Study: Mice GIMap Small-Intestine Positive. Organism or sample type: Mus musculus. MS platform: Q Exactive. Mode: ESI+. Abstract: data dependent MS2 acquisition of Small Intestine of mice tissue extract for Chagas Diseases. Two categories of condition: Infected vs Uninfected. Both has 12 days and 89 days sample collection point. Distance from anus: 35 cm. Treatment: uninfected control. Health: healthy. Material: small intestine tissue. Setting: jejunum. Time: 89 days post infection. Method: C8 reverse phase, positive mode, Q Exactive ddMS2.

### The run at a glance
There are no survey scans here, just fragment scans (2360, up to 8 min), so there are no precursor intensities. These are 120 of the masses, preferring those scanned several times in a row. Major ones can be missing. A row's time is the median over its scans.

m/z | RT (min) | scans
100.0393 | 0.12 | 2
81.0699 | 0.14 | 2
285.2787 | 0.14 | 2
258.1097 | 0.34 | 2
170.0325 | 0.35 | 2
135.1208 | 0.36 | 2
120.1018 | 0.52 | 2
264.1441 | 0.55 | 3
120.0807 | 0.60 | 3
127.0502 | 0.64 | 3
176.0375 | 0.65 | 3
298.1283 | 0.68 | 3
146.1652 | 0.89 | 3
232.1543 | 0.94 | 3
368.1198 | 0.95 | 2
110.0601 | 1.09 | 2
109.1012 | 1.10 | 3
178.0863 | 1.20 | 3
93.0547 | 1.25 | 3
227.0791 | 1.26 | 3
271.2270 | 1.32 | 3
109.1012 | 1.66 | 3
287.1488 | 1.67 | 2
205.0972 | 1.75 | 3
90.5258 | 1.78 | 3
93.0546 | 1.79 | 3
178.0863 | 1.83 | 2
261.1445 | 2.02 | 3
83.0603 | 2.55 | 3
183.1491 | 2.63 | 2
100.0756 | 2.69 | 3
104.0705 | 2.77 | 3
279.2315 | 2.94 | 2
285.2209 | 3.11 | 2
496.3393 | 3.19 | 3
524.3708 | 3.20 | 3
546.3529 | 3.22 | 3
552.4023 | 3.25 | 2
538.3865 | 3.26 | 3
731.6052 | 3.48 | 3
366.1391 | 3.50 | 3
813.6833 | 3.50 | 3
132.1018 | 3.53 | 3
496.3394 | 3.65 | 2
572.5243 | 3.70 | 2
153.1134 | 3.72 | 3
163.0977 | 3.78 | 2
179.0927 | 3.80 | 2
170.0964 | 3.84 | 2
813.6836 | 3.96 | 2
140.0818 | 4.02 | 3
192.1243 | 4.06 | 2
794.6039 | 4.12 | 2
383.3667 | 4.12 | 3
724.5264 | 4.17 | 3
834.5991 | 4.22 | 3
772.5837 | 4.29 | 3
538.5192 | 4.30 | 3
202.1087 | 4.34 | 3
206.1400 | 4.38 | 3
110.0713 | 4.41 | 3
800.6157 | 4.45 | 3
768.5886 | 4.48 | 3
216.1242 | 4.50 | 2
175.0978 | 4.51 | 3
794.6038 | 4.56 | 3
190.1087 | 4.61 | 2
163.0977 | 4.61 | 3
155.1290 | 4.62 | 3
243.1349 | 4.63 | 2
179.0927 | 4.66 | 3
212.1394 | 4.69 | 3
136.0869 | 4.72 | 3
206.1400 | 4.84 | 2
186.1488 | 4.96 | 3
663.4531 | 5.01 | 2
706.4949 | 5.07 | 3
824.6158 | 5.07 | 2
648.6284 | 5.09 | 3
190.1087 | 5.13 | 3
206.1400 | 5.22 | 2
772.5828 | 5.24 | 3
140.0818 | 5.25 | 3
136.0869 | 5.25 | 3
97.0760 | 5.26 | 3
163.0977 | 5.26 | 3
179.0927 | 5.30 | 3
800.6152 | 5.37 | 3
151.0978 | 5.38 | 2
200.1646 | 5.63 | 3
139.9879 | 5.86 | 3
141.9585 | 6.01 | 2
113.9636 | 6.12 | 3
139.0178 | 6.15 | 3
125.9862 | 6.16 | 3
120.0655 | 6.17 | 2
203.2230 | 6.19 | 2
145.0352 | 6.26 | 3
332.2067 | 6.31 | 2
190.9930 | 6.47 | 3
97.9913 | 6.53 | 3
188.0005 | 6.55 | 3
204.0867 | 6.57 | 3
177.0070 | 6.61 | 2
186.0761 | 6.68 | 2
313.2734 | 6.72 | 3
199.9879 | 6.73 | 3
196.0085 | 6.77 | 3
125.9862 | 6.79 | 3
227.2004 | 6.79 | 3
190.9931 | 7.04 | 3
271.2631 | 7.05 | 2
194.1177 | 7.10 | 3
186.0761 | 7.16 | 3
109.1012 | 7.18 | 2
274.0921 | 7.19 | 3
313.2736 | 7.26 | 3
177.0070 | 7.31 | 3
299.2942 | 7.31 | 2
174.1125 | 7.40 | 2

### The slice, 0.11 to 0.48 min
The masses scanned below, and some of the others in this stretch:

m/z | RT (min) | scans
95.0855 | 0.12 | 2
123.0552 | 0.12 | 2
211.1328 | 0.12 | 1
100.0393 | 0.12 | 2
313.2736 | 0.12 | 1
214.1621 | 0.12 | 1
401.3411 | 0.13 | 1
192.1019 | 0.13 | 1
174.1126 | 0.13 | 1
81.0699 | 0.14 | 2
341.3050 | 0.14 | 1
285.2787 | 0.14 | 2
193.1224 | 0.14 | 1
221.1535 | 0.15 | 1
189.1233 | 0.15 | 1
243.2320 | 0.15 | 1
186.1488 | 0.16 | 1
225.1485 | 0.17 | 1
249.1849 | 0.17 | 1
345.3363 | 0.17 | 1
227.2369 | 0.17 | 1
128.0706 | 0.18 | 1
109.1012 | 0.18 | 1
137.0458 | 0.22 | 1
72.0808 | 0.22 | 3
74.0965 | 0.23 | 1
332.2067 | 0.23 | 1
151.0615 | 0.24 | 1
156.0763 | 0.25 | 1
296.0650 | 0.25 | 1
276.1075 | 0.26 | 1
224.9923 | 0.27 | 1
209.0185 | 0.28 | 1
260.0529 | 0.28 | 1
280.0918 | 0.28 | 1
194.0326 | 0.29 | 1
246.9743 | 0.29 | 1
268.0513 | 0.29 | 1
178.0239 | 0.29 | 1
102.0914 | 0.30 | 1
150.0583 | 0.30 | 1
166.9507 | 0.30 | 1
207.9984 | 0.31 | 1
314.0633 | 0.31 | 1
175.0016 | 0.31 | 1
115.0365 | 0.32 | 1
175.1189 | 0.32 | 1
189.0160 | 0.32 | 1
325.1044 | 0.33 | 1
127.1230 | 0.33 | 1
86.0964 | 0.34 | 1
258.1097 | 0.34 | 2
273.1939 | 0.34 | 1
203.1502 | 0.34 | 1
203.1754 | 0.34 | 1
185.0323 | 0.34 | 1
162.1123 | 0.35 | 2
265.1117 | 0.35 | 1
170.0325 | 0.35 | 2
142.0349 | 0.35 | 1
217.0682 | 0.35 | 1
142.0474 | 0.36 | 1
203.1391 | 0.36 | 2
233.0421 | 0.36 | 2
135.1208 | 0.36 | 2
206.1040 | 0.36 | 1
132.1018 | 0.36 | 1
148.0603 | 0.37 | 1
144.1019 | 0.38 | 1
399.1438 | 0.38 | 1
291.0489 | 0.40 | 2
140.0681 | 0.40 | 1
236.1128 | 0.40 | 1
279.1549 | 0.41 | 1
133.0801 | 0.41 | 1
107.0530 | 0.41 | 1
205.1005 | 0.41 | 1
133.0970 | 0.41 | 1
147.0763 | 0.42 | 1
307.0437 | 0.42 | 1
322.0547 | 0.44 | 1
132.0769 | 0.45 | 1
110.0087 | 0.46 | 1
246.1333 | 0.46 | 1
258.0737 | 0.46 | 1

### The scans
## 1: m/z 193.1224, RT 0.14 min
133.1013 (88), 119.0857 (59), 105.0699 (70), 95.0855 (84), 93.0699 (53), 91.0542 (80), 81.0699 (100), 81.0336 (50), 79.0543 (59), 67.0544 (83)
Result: The ion is best explained as C12H17O2+.
Fragment ions: 133.1013 = C10H13+ loss of C2H4O2; 119.0857 = C9H11+ loss of C3H6O2; 105.0699 = C8H9+ loss of C4H8O2; 95.0855 = C7H11+ loss of C5H6O2; 93.0699 = C7H9+; 91.0542 = C7H7+; 81.0699 = C6H9+; 81.0336 = C5H5O+; 79.0543 = C6H7+; 67.0544 = C5H7+

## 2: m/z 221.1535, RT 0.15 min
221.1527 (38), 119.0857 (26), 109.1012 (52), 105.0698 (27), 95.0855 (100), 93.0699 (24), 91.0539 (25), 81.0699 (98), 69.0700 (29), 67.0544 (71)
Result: Composition C14H21O2+; not identified further.
Fragment ions: 221.1527 = C14H21O2+ precursor; 119.0857 = C9H11+; 109.1012 = C8H13+; 105.0698 = C8H9+; 95.0855 = C7H11+; 93.0699 = C7H9+; 91.0539 = C7H7+; 81.0699 = C6H9+; 69.0700 = C5H9+; 67.0544 = C5H7+

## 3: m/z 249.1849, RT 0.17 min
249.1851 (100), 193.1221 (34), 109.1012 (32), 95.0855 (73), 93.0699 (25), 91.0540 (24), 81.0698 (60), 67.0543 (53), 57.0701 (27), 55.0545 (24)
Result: Composition C16H25O2+; not identified further.
Fragment ions: 249.1851 = C16H25O2+ precursor; 193.1221 = C12H17O2+ loss of C4H8; 109.1012 = C8H13+; 95.0855 = C7H11+; 93.0699 = C7H9+; 91.0540 = C7H7+; 81.0698 = C6H9+; 67.0543 = C5H7+; 57.0701 = C4H9+; 55.0545 = C4H7+

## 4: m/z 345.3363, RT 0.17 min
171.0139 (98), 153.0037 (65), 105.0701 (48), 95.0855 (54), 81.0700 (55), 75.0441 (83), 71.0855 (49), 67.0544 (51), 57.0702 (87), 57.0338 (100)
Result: [M+H]+ of MG O-18:0, C21H44O3.
Fragment ions: 95.0855 = C7H11+; 81.0700 = C6H9+; 75.0441 = C3H7O2+; 71.0855 = C5H11+; 67.0544 = C5H7+; 57.0702 = C4H9+; 57.0338 = C3H5O+

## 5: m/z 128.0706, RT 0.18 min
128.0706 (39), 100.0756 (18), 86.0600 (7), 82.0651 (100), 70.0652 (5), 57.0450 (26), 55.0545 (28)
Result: Composition C6H10NO2+; not identified further. Class: Carboxylic acids and derivatives.
Fragment ions: 128.0706 = C6H10NO2+ precursor; 100.0756 = C5H10NO+ loss of CO; 86.0600 = C4H8NO+ loss of C2H2O; 82.0651 = C5H8N+ loss of CH2O2; 70.0652 = C4H8N+ loss of C2H2O2; 55.0545 = C4H7+ loss of C2H3NO2

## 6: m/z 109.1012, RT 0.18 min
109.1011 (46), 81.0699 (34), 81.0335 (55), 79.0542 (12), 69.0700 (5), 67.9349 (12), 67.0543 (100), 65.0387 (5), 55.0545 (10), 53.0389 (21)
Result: Composition C8H13+; not identified further.
Fragment ions: 109.1011 = C8H13+ precursor; 81.0699 = C6H9+ loss of C2H4; 79.0542 = C6H7+ loss of C2H6; 69.0700 = C5H9+ loss of C3H4; 67.0543 = C5H7+ loss of C3H6; 65.0387 = C5H5+ loss of C3H8; 55.0545 = C4H7+ loss of C4H6; 53.0389 = C4H5+ loss of C4H8

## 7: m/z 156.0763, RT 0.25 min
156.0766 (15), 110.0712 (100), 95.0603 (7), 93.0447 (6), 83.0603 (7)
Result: Putatively histidine (C6H9N3O2, [M+H]+): NC(Cc1cnc[nH]1)C(=O)O. Class: Carboxylic acids and derivatives.
Fragment ions: 156.0766 = C6H10N3O2+ precursor; 110.0712 = C5H8N3+ histidine immonium; 95.0603 = C5H7N2+ loss of CH3NO2; 93.0447 = C5H5N2+ loss of CH5NO2; 83.0603 = C4H7N2+ from *Cc1cnc[nH]1

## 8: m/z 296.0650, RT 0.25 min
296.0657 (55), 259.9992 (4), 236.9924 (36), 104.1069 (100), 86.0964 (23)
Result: C8H20NO6P, seen as [M+K]+; assigned to Glycero-3-phosphocholine, C[N+](C)(C)CCOP(=O)([O-])OCC(O)CO. Class: Glycerophospholipids.
Possible structures for C8H20NO6P [M+K]+ (probability): 0.95 Glycero-3-phosphocholine, C[N+](C)(C)CCOP(=O)([O-])OCC(O)CO; 0.05 something else
Fragment ions: 296.0657 = C8H20KNO6P+ precursor; 236.9924 = C5H11KO6P+ from *CCOP(=O)([O-])OCC(O)CO; 104.1069 = C5H14NO+ choline; 86.0964 = C5H12N+

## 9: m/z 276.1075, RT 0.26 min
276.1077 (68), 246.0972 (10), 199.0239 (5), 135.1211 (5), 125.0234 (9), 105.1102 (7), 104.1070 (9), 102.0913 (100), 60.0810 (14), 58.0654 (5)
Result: Precursor loses CH2O to 246.0972. Tentative formulas, best first: C11H18NO7+ 0.83. If C11H18NO7+: fragments: 246.0972 C10H16NO6+, 199.0239 C8H7O6+, 125.0234 C6H5O3+, 104.1070 C5H14NO+, 102.0913 C5H12NO+, 60.0810 C3H10N+, 58.0654 C3H8N+.

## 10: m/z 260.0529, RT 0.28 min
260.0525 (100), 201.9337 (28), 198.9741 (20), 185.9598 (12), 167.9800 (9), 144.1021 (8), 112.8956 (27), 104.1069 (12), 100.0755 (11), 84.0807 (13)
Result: Low-mass fragments fit 104.1069 C5H14NO+, 100.0755 C5H10NO+.

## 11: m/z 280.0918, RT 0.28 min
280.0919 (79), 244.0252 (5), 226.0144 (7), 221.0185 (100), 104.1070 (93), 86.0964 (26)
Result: Elutes with scan 8, and together they fit one molecule, C8H20NO6P, as [M+K]+ there and [M+Na]+ here. C8H20NO6P, seen as [M+Na]+. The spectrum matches Glycero-3-phosphocholine, C[N+](C)(C)CCOP(=O)([O-])OCC(O)CO (MSI level 2). Compound class: Lipids and lipid-like molecules / Glycerophospholipids.
Fragment ions: 280.0919 = C8H20NNaO6P+ precursor; 221.0185 = C5H11NaO6P+ from *CCOP(=O)([O-])OCC(O)CO; 104.1070 = C5H14NO+ choline; 86.0964 = C5H12N+

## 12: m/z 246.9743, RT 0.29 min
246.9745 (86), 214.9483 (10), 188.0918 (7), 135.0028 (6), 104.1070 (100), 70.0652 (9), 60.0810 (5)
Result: No confident match or formula.

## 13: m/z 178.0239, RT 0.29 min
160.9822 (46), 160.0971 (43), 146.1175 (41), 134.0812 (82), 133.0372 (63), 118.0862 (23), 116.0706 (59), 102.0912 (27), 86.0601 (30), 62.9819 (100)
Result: Unassigned.

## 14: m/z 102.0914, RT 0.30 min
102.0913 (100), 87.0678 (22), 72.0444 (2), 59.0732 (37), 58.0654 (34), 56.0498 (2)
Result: Composition C5H12NO+; not identified further. Class: Organonitrogen compounds.
Fragment ions: 102.0913 = C5H12NO+ precursor; 72.0444 = C3H6NO+ loss of C2H6; 58.0654 = C3H8N+ loss of C2H4O; 56.0498 = C3H6N+ loss of C2H6O

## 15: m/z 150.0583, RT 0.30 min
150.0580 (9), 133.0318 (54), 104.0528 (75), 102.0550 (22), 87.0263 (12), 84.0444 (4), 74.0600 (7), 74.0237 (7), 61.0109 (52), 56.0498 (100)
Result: [M+H]+ of Methionine (C5H11NO2S); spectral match. CSCCC(N)C(=O)O. Class: Organic acids and derivatives > Carboxylic acids and derivatives.
Fragment ions: 150.0580 = C5H12NO2S+ precursor; 133.0318 = C5H9O2S+ loss of NH3; 104.0528 = C4H10NS+ loss of CH2O2; 102.0550 = C4H8NO2+ loss of CH4S; 87.0263 = C4H7S+ loss of CH5NO2; 84.0444 = C4H6NO+; 74.0600 = C3H8NO+ loss of C2H4OS; 74.0237 = C2H4NO2+ loss of C3H8S; 61.0109 = C2H5S+ loss of C3H7NO2; 56.0498 = C3H6N+ loss of C2H6O2S

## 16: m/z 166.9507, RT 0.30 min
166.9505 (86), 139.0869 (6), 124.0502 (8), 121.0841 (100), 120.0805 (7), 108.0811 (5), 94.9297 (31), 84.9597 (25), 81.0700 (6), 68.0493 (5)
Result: No confident match or formula.

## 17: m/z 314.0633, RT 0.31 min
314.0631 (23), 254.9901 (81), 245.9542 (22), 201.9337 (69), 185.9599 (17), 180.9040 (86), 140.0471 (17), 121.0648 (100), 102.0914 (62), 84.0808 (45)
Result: Precursor loses C3H9N to 254.9901. Low-mass fragments fit 121.0648 C8H9O+, 102.0914 C5H12NO+, 84.0808 C5H10N+.

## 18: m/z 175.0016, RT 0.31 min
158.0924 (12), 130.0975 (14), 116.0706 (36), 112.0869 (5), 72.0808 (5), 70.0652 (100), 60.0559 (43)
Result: Tentative composition C5H4KN4O+. Another ion of the same compound would help confirm this. Much of the strong signal is not assigned to this ion.

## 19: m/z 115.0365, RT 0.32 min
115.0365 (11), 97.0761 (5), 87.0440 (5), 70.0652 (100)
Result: Unassigned.

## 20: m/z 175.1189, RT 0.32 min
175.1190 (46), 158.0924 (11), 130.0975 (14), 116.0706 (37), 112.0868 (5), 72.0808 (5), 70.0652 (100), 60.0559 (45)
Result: Putatively Arginine (C6H14N4O2, [M+H]+): N(CCCC(N)C(=O)O)C(=N)N. Class: Organic acids and derivatives / Carboxylic acids and derivatives.
Fragment ions: 175.1190 = C6H15N4O2+ precursor; 158.0924 = C6H12N3O2+ loss of NH3; 130.0975 = C5H12N3O+ loss of CH3NO; 116.0706 = C5H10NO2+ from *CCCC(N)C(=O)O; 112.0868 = C5H10N3+ loss of CH5NO2; 72.0808 = C4H10N+; 70.0652 = C4H8N+

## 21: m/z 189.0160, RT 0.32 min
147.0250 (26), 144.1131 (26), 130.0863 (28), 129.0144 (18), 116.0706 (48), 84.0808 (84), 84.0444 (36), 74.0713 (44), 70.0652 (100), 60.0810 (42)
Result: Low-mass fragments fit 84.0444 C4H6NO+.

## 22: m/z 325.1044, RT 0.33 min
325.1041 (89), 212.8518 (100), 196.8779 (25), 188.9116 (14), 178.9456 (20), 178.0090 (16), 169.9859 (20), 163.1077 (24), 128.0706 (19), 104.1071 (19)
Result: Low-mass fragments fit 163.1077 C6H15N2O3+, 128.0706 C6H10NO2+, 104.1071 C5H14NO+.

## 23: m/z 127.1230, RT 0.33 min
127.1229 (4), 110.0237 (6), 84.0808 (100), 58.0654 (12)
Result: Composition C7H15N2+; not identified further.
Fragment ions: 127.1229 = C7H15N2+ precursor; 84.0808 = C5H10N+ loss of C2H5N; 58.0654 = C3H8N+ loss of C4H7N

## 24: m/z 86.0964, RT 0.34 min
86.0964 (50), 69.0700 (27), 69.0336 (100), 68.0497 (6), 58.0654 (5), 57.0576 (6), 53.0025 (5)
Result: Composition C5H12N+; not identified further.

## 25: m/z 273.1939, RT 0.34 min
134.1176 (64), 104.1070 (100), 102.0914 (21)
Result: Low-mass fragments fit 134.1176 C6H16NO2+, 104.1070 C5H14NO+, 102.0914 C5H12NO+.

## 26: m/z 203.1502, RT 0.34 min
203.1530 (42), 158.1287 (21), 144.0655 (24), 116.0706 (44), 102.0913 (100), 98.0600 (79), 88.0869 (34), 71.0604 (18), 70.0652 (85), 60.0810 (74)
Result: Tentatively Symmetric dimethylarginine, CN=C(NC)NCCCC(N)C(=O)O or a related isomer (C8H18N4O2, [M+H]+). Class: Carboxylic acids and derivatives.
Possible structures for C8H18N4O2 [M+H]+ (probability): 0.41 Symmetric dimethylarginine, CN=C(NC)NCCCC(N)C(=O)O; 0.59 something else
Fragment ions: 158.1287 = C7H16N3O+ loss of CH3NO; 116.0706 = C5H10NO2+ loss of C3H9N3; 102.0913 = C5H12NO+; 98.0600 = C5H8NO+; 88.0869 = C3H10N3+; 71.0604 = C3H7N2+; 70.0652 = C4H8N+; 60.0810 = C3H10N+

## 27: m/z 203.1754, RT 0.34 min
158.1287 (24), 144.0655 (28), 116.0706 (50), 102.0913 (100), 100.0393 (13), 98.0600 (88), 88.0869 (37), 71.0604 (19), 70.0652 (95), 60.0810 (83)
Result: Composition C10H23N2O2+; not identified further.
Fragment ions: 116.0706 = C5H10NO2+ loss of C5H13N; 102.0913 = C5H12NO+; 100.0393 = C4H6NO2+; 98.0600 = C5H8NO+; 71.0604 = C3H7N2+; 70.0652 = C4H8N+; 60.0810 = C3H10N+

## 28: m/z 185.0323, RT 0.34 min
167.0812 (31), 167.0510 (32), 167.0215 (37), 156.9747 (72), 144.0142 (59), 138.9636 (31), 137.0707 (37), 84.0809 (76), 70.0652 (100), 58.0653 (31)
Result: Tentative composition C5H10KN2O3+. This scan alone may not settle the call.

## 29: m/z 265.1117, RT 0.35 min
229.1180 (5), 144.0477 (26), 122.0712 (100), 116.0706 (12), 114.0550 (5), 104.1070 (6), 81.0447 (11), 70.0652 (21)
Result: Composition C12H17N4OS+; not identified further. Class: Diazines.
Fragment ions: 144.0477 = C6H10NOS+; 122.0712 = C6H8N3+; 81.0447 = C4H5N2+; 70.0652 = C4H8N+

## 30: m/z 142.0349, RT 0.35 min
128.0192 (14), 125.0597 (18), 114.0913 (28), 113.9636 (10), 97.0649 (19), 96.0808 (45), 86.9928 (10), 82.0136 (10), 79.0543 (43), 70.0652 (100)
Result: No annotation.

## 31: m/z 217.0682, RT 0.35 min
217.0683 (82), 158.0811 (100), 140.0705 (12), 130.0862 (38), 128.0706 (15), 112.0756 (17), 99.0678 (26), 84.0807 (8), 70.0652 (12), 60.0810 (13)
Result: Low-mass fragments fit 140.0705 C7H10NO2+, 112.0756 C6H10NO+, 70.0652 C4H8N+.

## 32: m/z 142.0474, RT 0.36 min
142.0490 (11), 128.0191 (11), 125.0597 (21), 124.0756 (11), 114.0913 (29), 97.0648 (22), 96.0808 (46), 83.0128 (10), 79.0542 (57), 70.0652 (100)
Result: Tentative composition C4H9NNaO3+. This scan alone may not settle the call.

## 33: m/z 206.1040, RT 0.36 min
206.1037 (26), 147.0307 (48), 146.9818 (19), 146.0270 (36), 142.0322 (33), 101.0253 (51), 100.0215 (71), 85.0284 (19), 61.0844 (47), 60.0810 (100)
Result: Precursor loses C3H9N to 147.0307. Low-mass fragments fit 85.0284 C4H5O2+, 60.0810 C3H10N+.

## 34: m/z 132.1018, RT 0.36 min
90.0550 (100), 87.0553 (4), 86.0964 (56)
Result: Likely formula C6H13NO2 ([M+H]+, ion C6H14NO2+). Class: Carboxylic acids and derivatives.
Possible structures for C6H13NO2 [M+H]+ (probability): 0.05 2-(propan-2-ylamino)propanoic acid, CC(C)NC(C)C(=O)O; 0.05 Leucine, CC(C)CC(N)C(=O)O; 0.90 something else
Fragment ions: 90.0550 = C3H8NO2+ loss of C3H6; 86.0964 = C5H12N+ loss of CH2O2

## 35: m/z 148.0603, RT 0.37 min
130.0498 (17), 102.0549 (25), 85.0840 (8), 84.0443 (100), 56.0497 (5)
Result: [M+H]+, C5H9NO4, NC(CCC(=O)O)C(=O)O, glutamic acid [level 2]. Class: Carboxylic acids and derivatives.
Fragment ions: 130.0498 = C5H8NO3+ loss of H2O; 102.0549 = C4H8NO2+ loss of CH2O2; 84.0443 = C4H6NO+ loss of CH2O2 + H2O; 56.0497 = C3H6N+ loss of C2H4O4

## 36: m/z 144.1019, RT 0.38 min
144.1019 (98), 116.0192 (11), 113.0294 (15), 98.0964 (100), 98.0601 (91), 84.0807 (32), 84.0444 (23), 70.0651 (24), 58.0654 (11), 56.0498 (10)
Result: Composition C7H14NO2+; not identified further.
Fragment ions: 144.1019 = C7H14NO2+ precursor; 98.0964 = C6H12N+ loss of CH2O2; 98.0601 = C5H8NO+ loss of C2H6O; 84.0807 = C5H10N+ loss of C2H4O2; 84.0444 = C4H6NO+ loss of C3H8O; 70.0651 = C4H8N+ loss of C3H6O2; 58.0654 = C3H8N+ loss of C4H6O2; 56.0498 = C3H6N+ loss of C4H8O2

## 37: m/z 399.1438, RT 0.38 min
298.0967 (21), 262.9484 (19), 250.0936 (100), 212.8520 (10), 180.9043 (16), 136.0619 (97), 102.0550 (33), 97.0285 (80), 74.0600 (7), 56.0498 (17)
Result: Putatively S-adenosyl-L-methionine (C15H23N6O5S, [M]+): C[S+](CCC(N)C(=O)O)CC1OC(n2cnc3c(N)ncnc32)C(O)C1O. Compound class: 5-deoxyribonucleosides.
Fragment ions: 298.0967 = C11H16N5O3S+; 250.0936 = C10H12N5O3+ from *CC1OC(n2cnc3c(N)ncnc32)C(O)C1O; 136.0619 = C5H6N5+ protonated adenine; 102.0550 = C4H8NO2+ from *CCC(N)C(=O)O; 97.0285 = C5H5O2+; 74.0600 = C3H8NO+; 56.0498 = C3H6N+

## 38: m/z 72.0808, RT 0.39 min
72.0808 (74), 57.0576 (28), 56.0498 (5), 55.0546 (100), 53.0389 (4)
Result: Composition C4H10N+; not identified further.
Fragment ions: 72.0808 = C4H10N+ precursor; 56.0498 = C3H6N+ loss of CH4; 55.0546 = C4H7+ loss of NH3

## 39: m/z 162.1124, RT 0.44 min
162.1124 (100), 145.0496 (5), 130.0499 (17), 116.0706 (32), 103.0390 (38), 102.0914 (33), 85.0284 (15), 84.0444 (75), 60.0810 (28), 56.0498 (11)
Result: Composition C7H16NO3+; not identified further. Class: Organonitrogen compounds.
Fragment ions: 162.1124 = C7H16NO3+ precursor; 116.0706 = C5H10NO2+ loss of C2H6O; 103.0390 = C4H7O3+ loss of C3H9N; 102.0914 = C5H12NO+ loss of C2H4O2; 85.0284 = C4H5O2+; 84.0444 = C4H6NO+; 60.0810 = C3H10N+; 56.0498 = C3H6N+

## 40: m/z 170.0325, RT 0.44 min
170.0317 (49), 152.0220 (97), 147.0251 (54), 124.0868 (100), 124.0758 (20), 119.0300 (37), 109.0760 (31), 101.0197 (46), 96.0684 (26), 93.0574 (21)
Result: Composition C4H9KN3O2+; not identified further. Another ion of the same compound would help confirm this. Much of the strong signal is not assigned to this ion.

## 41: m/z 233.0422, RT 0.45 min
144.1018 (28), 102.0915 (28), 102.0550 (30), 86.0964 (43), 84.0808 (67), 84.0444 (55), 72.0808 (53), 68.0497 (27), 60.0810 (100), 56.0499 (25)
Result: Low-mass fragments fit 102.0550 C4H8NO2+, 84.0808 C5H10N+, 84.0444 C4H6NO+, 72.0808 C4H10N+, 68.0497 C4H6N+, 56.0499 C3H6N+.

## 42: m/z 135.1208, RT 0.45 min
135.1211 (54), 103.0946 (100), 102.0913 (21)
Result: Tentative composition C6H16NO2+. The selected precursor is its M+1 isotope peak.

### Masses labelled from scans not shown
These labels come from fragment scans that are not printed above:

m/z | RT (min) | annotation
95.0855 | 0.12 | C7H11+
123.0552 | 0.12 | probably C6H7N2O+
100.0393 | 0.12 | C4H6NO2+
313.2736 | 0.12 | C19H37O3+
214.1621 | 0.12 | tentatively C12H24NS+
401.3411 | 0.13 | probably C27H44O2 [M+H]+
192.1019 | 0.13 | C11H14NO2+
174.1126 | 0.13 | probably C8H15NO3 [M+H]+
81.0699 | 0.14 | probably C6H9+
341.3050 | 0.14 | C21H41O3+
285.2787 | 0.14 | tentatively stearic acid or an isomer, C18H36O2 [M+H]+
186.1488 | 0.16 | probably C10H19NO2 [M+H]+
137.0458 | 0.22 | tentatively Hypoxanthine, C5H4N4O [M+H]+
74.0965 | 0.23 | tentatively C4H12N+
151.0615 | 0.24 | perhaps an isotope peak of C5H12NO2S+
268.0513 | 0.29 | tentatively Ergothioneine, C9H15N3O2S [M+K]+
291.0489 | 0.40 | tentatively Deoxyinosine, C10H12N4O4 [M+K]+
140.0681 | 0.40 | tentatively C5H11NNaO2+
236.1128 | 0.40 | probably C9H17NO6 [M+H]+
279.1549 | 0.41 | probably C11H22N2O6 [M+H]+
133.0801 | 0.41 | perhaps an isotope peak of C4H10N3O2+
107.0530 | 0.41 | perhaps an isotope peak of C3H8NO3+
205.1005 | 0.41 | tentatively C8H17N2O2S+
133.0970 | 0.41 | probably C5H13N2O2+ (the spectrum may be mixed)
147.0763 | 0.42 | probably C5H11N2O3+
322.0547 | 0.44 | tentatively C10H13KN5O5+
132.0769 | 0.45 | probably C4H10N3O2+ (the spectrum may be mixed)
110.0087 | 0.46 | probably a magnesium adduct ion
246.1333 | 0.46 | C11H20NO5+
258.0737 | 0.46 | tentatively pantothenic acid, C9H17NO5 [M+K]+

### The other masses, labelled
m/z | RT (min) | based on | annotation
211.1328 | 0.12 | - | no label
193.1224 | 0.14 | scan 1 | C12H17O2+
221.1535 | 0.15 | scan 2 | C14H21O2+
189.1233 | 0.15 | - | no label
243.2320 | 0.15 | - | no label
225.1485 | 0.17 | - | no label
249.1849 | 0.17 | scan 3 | C16H25O2+
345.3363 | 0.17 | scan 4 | MG O-18:0, C21H44O3 [M+H]+
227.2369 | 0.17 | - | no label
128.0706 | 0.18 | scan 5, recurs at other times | C6H10NO2+ (perhaps background, or a peak's tail)
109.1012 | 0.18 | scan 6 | C8H13+
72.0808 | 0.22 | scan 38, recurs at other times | C4H10N+ (perhaps background, or a peak's tail)
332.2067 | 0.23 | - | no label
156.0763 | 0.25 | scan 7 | putatively histidine, C6H9N3O2 [M+H]+
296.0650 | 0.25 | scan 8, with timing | probably [M+K]+ of the molecule that gives 280.0918 (putatively Glycero-3-phosphocholine)
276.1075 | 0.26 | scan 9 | no label
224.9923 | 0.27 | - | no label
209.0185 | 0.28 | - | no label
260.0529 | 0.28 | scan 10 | no label
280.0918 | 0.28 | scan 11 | putatively Glycero-3-phosphocholine, C8H20NO6P [M+Na]+
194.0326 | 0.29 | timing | probably [M+K]+ of the molecule that gives 156.0763 (putatively histidine)
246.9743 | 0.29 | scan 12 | no label
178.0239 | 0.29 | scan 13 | no label
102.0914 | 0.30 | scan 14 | C5H12NO+
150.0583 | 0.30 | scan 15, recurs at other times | putatively Methionine, C5H11NO2S [M+H]+ (perhaps background, or a peak's tail)
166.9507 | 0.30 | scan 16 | no label
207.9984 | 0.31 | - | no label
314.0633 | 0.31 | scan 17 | no label
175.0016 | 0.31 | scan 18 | tentatively C5H4KN4O+ (the spectrum may be mixed)
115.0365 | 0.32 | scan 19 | no label
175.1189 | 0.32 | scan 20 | putatively Arginine, C6H14N4O2 [M+H]+
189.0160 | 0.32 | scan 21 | no label
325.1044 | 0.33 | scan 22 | no label
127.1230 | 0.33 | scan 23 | C7H15N2+
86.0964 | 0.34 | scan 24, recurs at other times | probably C5H12N+ (perhaps background, or a peak's tail)
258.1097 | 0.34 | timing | probably [M+H]+ of the molecule that gives 280.0918 (putatively Glycero-3-phosphocholine)
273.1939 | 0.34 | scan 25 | no label
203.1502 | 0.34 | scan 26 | tentatively Symmetric dimethylarginine or an isomer, C8H18N4O2 [M+H]+
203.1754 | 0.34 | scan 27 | C10H23N2O2+
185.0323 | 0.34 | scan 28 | tentatively C5H10KN2O3+
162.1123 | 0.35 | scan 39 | C7H16NO3+
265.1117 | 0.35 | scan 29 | C12H17N4OS+
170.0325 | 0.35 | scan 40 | probably C4H9KN3O2+ (the spectrum may be mixed)
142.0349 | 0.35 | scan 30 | no label
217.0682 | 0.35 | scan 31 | no label
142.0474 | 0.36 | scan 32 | tentatively C4H9NNaO3+
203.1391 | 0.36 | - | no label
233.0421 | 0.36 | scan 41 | no label
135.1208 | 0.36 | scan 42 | perhaps an isotope peak of C6H16NO2+
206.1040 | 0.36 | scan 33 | no label
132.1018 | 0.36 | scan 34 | probably C6H13NO2 [M+H]+
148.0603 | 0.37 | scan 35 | putatively glutamic acid, C5H9NO4 [M+H]+
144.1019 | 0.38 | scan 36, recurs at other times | C7H14NO2+ (perhaps background, or a peak's tail)
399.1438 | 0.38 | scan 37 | putatively S-adenosyl-L-methionine, C15H23N6O5S [M]+
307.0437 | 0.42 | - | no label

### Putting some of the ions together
- At 0.25 min, 2 masses probably come from one molecule, putatively histidine (C6H9N3O2): 156.0763 [M+H]+ and 194.0326 [M+K]+.
- At 0.28 min, 3 masses probably come from one molecule, putatively Glycero-3-phosphocholine (C8H20NO6P): 280.0918 [M+Na]+, 258.1097 [M+H]+ and 296.0650 [M+K]+.